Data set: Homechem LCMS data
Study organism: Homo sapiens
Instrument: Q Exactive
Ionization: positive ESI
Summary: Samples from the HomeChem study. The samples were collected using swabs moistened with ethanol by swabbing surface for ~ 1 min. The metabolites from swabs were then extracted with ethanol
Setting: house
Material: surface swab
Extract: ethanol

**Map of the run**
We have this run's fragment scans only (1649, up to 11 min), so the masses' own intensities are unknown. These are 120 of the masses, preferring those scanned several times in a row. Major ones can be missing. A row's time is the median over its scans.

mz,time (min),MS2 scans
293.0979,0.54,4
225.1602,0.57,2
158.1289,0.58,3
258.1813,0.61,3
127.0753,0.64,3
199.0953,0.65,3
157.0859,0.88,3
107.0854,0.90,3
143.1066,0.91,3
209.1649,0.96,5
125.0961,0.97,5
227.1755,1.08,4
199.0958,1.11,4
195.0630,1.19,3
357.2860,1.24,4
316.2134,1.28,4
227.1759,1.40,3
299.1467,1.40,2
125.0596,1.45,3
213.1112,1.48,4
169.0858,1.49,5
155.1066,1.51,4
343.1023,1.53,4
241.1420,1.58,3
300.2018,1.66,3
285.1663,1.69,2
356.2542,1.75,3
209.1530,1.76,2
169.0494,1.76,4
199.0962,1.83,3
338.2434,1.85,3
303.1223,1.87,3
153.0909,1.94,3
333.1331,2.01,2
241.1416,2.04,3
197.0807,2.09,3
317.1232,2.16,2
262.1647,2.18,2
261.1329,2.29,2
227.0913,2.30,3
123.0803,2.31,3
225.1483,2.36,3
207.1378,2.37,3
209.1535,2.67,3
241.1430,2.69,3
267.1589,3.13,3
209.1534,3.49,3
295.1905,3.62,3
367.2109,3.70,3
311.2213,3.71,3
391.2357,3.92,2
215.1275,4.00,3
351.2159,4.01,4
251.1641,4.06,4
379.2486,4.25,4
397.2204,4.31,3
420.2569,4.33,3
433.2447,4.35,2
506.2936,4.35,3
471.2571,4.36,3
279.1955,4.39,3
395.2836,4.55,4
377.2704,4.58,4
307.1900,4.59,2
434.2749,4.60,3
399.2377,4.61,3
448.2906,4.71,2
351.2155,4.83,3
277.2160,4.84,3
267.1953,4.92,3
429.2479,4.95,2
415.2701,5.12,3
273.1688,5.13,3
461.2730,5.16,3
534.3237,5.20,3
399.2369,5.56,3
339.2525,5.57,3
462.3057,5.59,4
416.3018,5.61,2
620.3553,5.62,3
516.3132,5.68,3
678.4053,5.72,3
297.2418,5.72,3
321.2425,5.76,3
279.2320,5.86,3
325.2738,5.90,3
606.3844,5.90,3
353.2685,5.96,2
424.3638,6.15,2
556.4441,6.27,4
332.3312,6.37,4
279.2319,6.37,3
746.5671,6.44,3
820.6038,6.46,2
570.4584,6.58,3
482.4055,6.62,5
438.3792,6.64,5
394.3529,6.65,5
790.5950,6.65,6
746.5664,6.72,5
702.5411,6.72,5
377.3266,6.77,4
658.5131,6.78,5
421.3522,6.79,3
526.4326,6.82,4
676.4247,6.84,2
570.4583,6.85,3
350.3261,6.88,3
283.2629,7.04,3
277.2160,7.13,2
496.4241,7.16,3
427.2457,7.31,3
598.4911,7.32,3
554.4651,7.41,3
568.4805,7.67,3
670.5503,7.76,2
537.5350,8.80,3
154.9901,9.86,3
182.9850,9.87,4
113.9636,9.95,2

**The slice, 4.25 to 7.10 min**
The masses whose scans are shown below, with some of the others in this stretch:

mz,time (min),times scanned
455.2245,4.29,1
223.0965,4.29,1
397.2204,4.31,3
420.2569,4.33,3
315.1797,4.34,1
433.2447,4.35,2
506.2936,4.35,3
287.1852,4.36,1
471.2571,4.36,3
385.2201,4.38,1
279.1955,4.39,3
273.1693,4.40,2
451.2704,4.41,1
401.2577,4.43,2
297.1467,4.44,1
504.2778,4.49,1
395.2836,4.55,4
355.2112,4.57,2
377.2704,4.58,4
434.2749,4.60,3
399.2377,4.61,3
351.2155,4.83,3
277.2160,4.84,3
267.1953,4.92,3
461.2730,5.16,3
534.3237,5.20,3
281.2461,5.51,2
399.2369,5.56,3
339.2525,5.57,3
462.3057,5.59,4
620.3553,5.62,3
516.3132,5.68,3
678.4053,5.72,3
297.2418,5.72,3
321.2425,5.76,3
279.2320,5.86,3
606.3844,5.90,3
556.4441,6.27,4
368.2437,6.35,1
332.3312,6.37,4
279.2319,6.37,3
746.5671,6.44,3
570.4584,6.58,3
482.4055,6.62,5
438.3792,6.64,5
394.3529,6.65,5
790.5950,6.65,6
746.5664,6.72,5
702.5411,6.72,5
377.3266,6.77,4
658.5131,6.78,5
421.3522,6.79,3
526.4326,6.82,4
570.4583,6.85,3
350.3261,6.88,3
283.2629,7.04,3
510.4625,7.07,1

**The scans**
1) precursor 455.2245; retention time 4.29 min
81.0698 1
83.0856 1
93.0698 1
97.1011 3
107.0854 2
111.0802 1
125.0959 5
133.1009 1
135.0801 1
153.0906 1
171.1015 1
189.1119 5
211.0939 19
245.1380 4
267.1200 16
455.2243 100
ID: Ion formula probably C21H36NaO9+.
Annotated peaks:
83.0856 = C6H11+
97.1011 = C7H13+
107.0854 = C8H11+
171.1015 = C9H15O3+
189.1119 = C9H17O4+
211.0939 = C9H16NaO4+
245.1380 = C12H21O5+
267.1200 = C12H20NaO5+
455.2243 = precursor

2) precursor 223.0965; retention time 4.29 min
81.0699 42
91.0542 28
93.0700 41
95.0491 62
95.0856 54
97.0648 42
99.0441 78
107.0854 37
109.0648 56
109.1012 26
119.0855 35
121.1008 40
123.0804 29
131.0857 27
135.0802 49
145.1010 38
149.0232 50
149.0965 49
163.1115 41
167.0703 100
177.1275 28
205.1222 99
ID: Ion C12H15O4+, likely [M+H]+ of C12H14O4; structure open. Confidence 0.81.
Annotated peaks:
81.0699 = C6H9+
91.0542 = C7H7+
93.0700 = C7H9+
95.0491 = C6H7O+
95.0856 = C7H11+
97.0648 = C6H9O+
99.0441 = C5H7O2+
107.0854 = C8H11+
109.0648 = C7H9O+
109.1012 = C8H13+
119.0855 = C9H11+
121.1008 = C9H13+
123.0804 = C8H11O+
131.0857 = C10H11+
135.0802 = C9H11O+
145.1010 = C11H13+
149.0232 = C8H5O3+
149.0965 = C10H13O+
167.0703 = C9H11O3+

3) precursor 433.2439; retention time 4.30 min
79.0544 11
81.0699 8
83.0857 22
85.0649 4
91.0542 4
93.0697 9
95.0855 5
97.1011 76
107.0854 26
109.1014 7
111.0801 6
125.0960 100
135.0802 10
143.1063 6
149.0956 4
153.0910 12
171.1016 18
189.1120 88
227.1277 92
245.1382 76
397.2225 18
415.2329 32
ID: Reads as magnesium adduct ion (MgC18H39N3O5S+). Confidence 0.54.

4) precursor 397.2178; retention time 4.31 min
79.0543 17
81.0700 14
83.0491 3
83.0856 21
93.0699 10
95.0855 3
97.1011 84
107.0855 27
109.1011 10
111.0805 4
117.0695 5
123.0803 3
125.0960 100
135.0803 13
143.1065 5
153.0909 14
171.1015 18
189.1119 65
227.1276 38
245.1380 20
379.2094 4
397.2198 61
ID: Low-mass fragments fit 171.1015 C9H15O3+, 135.0803 C9H11O+, 109.1011 C8H13+, 107.0855 C8H11+, 97.1011 C7H13+, 93.0699 C7H9+, 83.0856 C6H11+, 81.0700 C6H9+, 79.0543 C6H7+.

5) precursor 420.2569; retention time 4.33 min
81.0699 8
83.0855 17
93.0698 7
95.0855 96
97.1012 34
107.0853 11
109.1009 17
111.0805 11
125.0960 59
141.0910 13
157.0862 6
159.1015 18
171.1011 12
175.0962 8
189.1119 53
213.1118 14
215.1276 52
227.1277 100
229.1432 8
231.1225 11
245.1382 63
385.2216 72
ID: Ion formula probably C20H38NO8+.
Annotated peaks:
81.0699 = C6H9+
83.0855 = C6H11+
93.0698 = C7H9+
95.0855 = C7H11+
97.1012 = C7H13+
107.0853 = C8H11+
109.1009 = C8H13+
111.0805 = C7H11O+
141.0910 = C8H13O2+
157.0862 = C8H13O3+
159.1015 = C8H15O3+
171.1011 = C9H15O3+
175.0962 = C8H15O4+
189.1119 = C9H17O4+
213.1118 = C11H17O4+
215.1276 = C11H19O4+
227.1277 = C12H19O4+
229.1432 = C12H21O4+
231.1225 = C11H19O5+
245.1382 = C12H21O5+
385.2216 = C20H33O7+

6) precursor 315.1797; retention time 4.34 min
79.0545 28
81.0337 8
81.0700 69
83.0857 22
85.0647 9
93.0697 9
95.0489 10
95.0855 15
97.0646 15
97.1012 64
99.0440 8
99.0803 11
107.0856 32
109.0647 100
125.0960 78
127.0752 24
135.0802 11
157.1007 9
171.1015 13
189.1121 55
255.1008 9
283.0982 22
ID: Ion C16H27O6+, likely [M+H]+ of C16H26O6; structure open. Confidence 0.83.
Annotated peaks:
79.0545 = C6H7+
81.0337 = C5H5O+
81.0700 = C6H9+
83.0857 = C6H11+
85.0647 = C5H9O+
93.0697 = C7H9+
95.0489 = C6H7O+
95.0855 = C7H11+
97.0646 = C6H9O+
97.1012 = C7H13+
99.0440 = C5H7O2+
99.0803 = C6H11O+
107.0856 = C8H11+
109.0647 = C7H9O+
127.0752 = C7H11O2+
135.0802 = C9H11O+
157.1007 = C12H13+
171.1015 = C9H15O3+
189.1121 = C9H17O4+

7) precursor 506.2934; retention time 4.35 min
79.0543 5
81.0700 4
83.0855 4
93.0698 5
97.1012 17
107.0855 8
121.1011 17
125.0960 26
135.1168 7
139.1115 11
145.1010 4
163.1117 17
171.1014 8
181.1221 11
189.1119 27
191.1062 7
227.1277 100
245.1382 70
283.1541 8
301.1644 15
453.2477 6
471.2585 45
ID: Ion formula probably C24H44NO10+. Confidence 0.88.
Annotated peaks:
79.0543 = C6H7+
83.0855 = C6H11+
93.0698 = C7H9+
97.1012 = C7H13+
107.0855 = C8H11+
121.1011 = C9H13+
135.1168 = C10H15+
139.1115 = C9H15O+
145.1010 = C11H13+
163.1117 = C11H15O+
171.1014 = C9H15O3+
181.1221 = C11H17O2+
189.1119 = C9H17O4+
191.1062 = C12H15O2+
227.1277 = C12H19O4+
245.1382 = C12H21O5+
283.1541 = C15H23O5+
301.1644 = C15H25O6+
453.2477 = C24H37O8+
471.2585 = C24H39O9+

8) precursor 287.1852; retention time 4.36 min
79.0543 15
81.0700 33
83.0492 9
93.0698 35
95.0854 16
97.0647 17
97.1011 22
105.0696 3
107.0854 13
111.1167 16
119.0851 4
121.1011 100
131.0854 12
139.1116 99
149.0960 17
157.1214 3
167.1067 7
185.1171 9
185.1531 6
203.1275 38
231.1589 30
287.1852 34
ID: Ion C15H27O5+, likely [M+H]+ of C15H26O5; structure open. Confidence 0.85.
Annotated peaks:
79.0543 = C6H7+
81.0700 = C6H9+
83.0492 = C5H7O+
93.0698 = C7H9+
95.0854 = C7H11+
97.0647 = C6H9O+
97.1011 = C7H13+
107.0854 = C8H11+
111.1167 = C8H15+
119.0851 = C9H11+
121.1011 = C9H13+
131.0854 = C10H11+
139.1116 = C9H15O+
149.0960 = C10H13O+
167.1067 = C10H15O2+
185.1171 = C10H17O3+
185.1531 = C11H21O2+
203.1275 = C10H19O4+
231.1589 = C12H23O4+
287.1852 = precursor

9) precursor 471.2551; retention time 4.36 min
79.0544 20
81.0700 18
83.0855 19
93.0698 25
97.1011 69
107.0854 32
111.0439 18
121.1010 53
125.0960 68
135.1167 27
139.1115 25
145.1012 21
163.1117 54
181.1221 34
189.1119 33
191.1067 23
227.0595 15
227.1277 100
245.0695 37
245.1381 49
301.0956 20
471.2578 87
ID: Ranked ion formulas (unconfirmed): C19H39N2O11+ 0.57. If right, neutral C19H38N2O11, [M+H]+. Assuming C19H39N2O11+: peaks explained: 245.1381 C12H21O5+, 227.1277 C12H19O4+, 191.1067 C12H15O2+, 189.1119 C9H17O4+, 181.1221 C11H17O2+, 163.1117 C11H15O+, 145.1012 C11H13+, 139.1115 C9H15O+, 135.1167 C10H15+, 121.1010 C9H13+, 111.0439 C6H7O2+, 107.0854 C8H11+, 97.1011 C7H13+, 93.0698 C7H9+, 83.0855 C6H11+, 81.0700 C6H9+, 79.0544 C6H7+.

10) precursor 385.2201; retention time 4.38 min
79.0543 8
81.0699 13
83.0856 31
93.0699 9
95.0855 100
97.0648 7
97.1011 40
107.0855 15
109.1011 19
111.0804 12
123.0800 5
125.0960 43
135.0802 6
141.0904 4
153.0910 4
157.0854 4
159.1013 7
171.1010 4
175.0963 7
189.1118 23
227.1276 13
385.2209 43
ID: Ion formula probably C20H33O7+. This ion alone may not settle the call. Confidence 0.66.
Annotated peaks:
79.0543 = C6H7+
81.0699 = C6H9+
83.0856 = C6H11+
93.0699 = C7H9+
95.0855 = C7H11+
97.0648 = C6H9O+
97.1011 = C7H13+
107.0855 = C8H11+
109.1011 = C8H13+
111.0804 = C7H11O+
123.0800 = C8H11O+
135.0802 = C9H11O+
153.0910 = C9H13O2+
159.1013 = C8H15O3+
175.0963 = C8H15O4+
189.1118 = C9H17O4+
227.1276 = C12H19O4+
385.2209 = precursor

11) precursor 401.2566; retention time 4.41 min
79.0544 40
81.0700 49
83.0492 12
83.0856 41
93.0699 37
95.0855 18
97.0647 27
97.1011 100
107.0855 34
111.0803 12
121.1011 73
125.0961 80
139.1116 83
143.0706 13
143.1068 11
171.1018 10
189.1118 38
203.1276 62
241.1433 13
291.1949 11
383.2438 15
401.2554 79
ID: Low-mass fragments fit 171.1018 C9H15O3+, 143.1068 C8H15O2+, 143.0706 C7H11O3+, 139.1116 C9H15O+, 121.1011 C9H13+, 111.0803 C7H11O+, 107.0855 C8H11+, 97.1011 C7H13+, 97.0647 C6H9O+, 95.0855 C7H11+, 93.0699 C7H9+, 83.0856 C6H11+, 83.0492 C5H7O+, 81.0700 C6H9+, 79.0544 C6H7+. Ranked ion formulas (unconfirmed): C20H38N2O4P+ 0.12.

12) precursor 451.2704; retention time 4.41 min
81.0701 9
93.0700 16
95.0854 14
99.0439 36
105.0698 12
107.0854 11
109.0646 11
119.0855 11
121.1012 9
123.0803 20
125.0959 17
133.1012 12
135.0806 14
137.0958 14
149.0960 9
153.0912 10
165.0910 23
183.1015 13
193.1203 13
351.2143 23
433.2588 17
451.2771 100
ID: Losses from the precursor: H2O to 433.2588. Low-mass fragments fit 153.0912 C9H13O2+, 149.0960 C10H13O+, 137.0958 C9H13O+, 135.0806 C9H11O+, 133.1012 C10H13+, 123.0803 C8H11O+, 121.1012 C9H13+, 119.0855 C9H11+, 109.0646 C7H9O+, 107.0854 C8H11+, 105.0698 C8H9+, 99.0439 C5H7O2+, 95.0854 C7H11+, 93.0700 C7H9+, 81.0701 C6H9+.

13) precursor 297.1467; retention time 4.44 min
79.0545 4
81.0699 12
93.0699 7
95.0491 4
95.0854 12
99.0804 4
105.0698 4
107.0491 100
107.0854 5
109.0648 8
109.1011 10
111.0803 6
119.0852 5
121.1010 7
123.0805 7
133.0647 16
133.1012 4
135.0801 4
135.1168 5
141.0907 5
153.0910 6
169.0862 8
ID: Ion formula probably C19H21O3+. Confidence 0.66.
Annotated peaks:
79.0545 = C6H7+
81.0699 = C6H9+
93.0699 = C7H9+
95.0491 = C6H7O+
95.0854 = C7H11+
99.0804 = C6H11O+
105.0698 = C8H9+
107.0491 = C7H7O+
107.0854 = C8H11+
109.0648 = C7H9O+
109.1011 = C8H13+
111.0803 = C7H11O+
119.0852 = C9H11+
121.1010 = C9H13+
123.0805 = C8H11O+
133.0647 = C9H9O+
135.1168 = C10H15+
141.0907 = C8H13O2+
153.0910 = C9H13O2+
169.0862 = C9H13O3+

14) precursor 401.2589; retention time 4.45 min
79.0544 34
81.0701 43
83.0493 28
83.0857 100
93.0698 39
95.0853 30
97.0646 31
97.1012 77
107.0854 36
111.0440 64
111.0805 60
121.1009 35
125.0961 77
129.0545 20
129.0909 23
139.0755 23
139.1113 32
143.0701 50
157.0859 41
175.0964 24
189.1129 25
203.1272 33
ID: Low-mass fragments fit 157.0859 C8H13O3+, 143.0701 C7H11O3+, 139.0755 C8H11O2+, 129.0909 C7H13O2+, 129.0545 C6H9O3+, 121.1009 C9H13+, 111.0805 C7H11O+, 111.0440 C6H7O2+, 107.0854 C8H11+, 97.1012 C7H13+, 97.0646 C6H9O+, 95.0853 C7H11+, 93.0698 C7H9+, 83.0857 C6H11+, 83.0493 C5H7O+, 81.0701 C6H9+, 79.0544 C6H7+.

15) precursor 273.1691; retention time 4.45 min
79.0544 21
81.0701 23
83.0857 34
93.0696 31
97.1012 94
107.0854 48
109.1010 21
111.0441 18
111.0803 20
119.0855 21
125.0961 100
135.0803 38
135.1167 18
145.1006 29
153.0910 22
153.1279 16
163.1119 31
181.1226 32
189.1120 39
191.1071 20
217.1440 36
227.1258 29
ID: Ion formula probably C14H25O5+. Confidence 0.64.
Annotated peaks:
79.0544 = C6H7+
81.0701 = C6H9+
83.0857 = C6H11+
93.0696 = C7H9+
97.1012 = C7H13+
107.0854 = C8H11+
109.1010 = C8H13+
111.0441 = C6H7O2+
111.0803 = C7H11O+
119.0855 = C9H11+
135.0803 = C9H11O+
135.1167 = C10H15+
145.1006 = C11H13+
153.0910 = C9H13O2+
153.1279 = C10H17O+
163.1119 = C11H15O+
181.1226 = C11H17O2+
189.1120 = C9H17O4+
191.1071 = C12H15O2+
217.1440 = C11H21O4+

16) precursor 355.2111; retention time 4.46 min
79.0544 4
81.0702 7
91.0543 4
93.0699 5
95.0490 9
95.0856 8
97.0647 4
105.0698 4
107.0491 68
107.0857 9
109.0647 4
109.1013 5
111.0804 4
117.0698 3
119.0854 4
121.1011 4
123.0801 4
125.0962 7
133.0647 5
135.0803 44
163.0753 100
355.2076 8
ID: Ion C19H31O6+, likely [M+H]+ of C19H30O6; structure open. This scan alone may not settle the call. Confidence 0.76.
Annotated peaks:
79.0544 = C6H7+
81.0702 = C6H9+
93.0699 = C7H9+
95.0490 = C6H7O+
95.0856 = C7H11+
105.0698 = C8H9+
107.0491 = C7H7O+
107.0857 = C8H11+
109.1013 = C8H13+
119.0854 = C9H11+
133.0647 = C9H9O+
135.0803 = C9H11O+
163.0753 = C10H11O2+
355.2076 = precursor

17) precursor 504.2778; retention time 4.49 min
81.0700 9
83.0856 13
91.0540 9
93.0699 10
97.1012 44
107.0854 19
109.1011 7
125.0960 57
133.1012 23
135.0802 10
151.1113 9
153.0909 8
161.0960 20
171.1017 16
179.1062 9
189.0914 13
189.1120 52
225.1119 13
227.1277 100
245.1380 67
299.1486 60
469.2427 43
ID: Low-mass fragments fit 171.1017 C9H15O3+, 135.0802 C9H11O+, 133.1012 C10H13+, 109.1011 C8H13+, 107.0854 C8H11+, 97.1012 C7H13+, 93.0699 C7H9+, 91.0540 C7H7+, 83.0856 C6H11+, 81.0700 C6H9+. Ranked ion formulas (unconfirmed): C24H42NO10+ 0.25.

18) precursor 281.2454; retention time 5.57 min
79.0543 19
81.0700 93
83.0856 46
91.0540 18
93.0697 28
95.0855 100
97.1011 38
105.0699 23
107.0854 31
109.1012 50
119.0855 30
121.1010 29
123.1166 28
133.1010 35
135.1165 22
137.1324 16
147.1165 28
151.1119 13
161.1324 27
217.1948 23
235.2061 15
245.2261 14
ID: Low-mass fragments fit 135.1165 C10H15+, 123.1166 C9H15+, 121.1010 C9H13+, 107.0854 C8H11+, 93.0697 C7H9+, 81.0700 C6H9+, 79.0543 C6H7+.

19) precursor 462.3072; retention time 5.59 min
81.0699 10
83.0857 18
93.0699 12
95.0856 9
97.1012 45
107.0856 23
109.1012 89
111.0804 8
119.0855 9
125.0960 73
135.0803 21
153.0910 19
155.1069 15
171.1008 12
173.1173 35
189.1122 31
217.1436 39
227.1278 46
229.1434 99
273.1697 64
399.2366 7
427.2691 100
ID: Ion C23H44NO8+, likely [M+NH4]+ of C23H40O8; structure open. Confidence 0.80.
Annotated peaks:
81.0699 = C6H9+
83.0857 = C6H11+
93.0699 = C7H9+
95.0856 = C7H11+
97.1012 = C7H13+
107.0856 = C8H11+
109.1012 = C8H13+
111.0804 = C7H11O+
119.0855 = C9H11+
135.0803 = C9H11O+
153.0910 = C9H13O2+
155.1069 = C9H15O2+
171.1008 = C9H15O3+
173.1173 = C9H17O3+
189.1122 = C9H17O4+
217.1436 = C11H21O4+
227.1278 = C12H19O4+
229.1434 = C12H21O4+
273.1697 = C14H25O5+
399.2366 = C21H35O7+
427.2691 = C23H39O7+

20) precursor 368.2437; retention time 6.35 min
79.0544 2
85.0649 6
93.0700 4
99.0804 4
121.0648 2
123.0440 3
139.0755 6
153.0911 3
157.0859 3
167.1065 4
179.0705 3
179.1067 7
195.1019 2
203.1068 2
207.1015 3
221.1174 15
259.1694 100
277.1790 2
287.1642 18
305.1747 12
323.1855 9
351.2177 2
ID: Ion C20H34NO5+, likely [M+NH4]+ of C20H30O5; structure open. Confidence 0.89.
Annotated peaks:
85.0649 = C5H9O+
93.0700 = C7H9+
139.0755 = C8H11O2+
179.1067 = C11H15O2+
221.1174 = C13H17O3+
259.1694 = C17H23O2+
287.1642 = C18H23O3+
305.1747 = C18H25O4+
323.1855 = C18H27O5+

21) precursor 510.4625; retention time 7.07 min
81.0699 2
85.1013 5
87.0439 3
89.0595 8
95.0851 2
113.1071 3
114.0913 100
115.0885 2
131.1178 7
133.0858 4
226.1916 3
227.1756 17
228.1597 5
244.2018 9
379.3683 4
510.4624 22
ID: Ion formula probably C30H60N3O3+. Confidence 0.51.
Annotated peaks:
85.1013 = C6H13+
114.0913 = C6H12NO+
131.1178 = C6H15N2O+
227.1756 = C12H23N2O2+
228.1597 = C12H22NO3+
244.2018 = C12H26N3O2+
510.4624 = precursor

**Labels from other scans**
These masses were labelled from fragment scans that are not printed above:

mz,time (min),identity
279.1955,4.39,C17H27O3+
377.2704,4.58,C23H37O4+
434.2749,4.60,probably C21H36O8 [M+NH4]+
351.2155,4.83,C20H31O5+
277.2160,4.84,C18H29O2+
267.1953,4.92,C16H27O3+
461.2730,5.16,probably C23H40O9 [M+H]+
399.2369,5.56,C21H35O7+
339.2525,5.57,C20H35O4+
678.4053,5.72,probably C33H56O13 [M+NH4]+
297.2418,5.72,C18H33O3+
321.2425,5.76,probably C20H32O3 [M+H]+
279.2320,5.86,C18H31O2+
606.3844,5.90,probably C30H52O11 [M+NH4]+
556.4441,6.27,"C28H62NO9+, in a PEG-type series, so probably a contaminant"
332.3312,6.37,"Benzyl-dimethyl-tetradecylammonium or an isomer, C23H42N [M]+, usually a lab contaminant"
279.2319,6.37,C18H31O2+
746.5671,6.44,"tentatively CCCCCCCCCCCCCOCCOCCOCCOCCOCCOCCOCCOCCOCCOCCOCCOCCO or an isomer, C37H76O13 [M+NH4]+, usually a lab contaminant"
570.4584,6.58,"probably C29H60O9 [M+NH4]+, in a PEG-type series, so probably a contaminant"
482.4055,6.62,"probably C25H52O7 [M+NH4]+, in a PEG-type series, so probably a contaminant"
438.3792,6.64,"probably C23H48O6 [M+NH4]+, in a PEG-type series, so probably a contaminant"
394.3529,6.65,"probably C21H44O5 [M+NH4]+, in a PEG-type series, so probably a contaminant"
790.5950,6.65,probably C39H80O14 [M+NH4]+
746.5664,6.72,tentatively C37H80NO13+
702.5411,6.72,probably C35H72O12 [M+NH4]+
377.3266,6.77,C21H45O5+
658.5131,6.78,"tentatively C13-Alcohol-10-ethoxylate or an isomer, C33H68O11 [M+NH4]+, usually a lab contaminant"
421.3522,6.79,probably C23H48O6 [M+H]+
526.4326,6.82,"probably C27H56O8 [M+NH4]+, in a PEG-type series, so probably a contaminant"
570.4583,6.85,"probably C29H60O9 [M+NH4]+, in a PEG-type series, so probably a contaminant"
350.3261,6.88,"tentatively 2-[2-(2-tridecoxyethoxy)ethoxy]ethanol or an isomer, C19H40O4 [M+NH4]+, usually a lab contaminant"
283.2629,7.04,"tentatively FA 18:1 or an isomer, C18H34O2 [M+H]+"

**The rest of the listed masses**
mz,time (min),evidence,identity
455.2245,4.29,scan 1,tentatively C21H36NaO9+
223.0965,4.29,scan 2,probably C12H14O4 [M+H]+
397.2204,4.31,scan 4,unknown
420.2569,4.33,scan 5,tentatively C20H38NO8+
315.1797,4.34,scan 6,probably C16H26O6 [M+H]+
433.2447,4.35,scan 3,probably a magnesium adduct ion
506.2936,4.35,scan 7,tentatively C24H44NO10+
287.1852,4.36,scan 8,probably C15H26O5 [M+H]+
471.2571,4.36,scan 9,unknown
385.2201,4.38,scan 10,tentatively C20H33O7+
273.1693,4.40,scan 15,tentatively C14H25O5+
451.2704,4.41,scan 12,unknown
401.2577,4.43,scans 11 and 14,unknown
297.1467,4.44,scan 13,tentatively C19H21O3+
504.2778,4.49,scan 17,unknown
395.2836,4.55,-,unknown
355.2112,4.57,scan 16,probably C19H30O6 [M+H]+
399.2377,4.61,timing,probably [M+H-H2O]+ of the molecule that gives 434.2749 (C21H36O8)
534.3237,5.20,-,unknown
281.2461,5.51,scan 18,unknown
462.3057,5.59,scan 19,probably C23H40O8 [M+NH4]+
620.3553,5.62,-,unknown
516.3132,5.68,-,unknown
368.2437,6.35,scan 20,probably C20H30O5 [M+NH4]+
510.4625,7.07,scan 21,tentatively C30H60N3O3+

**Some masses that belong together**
- At 4.60 min, 2 masses probably come from one molecule, C21H36O8: 434.2749 [M+NH4]+ and 399.2377 [M+H-H2O]+.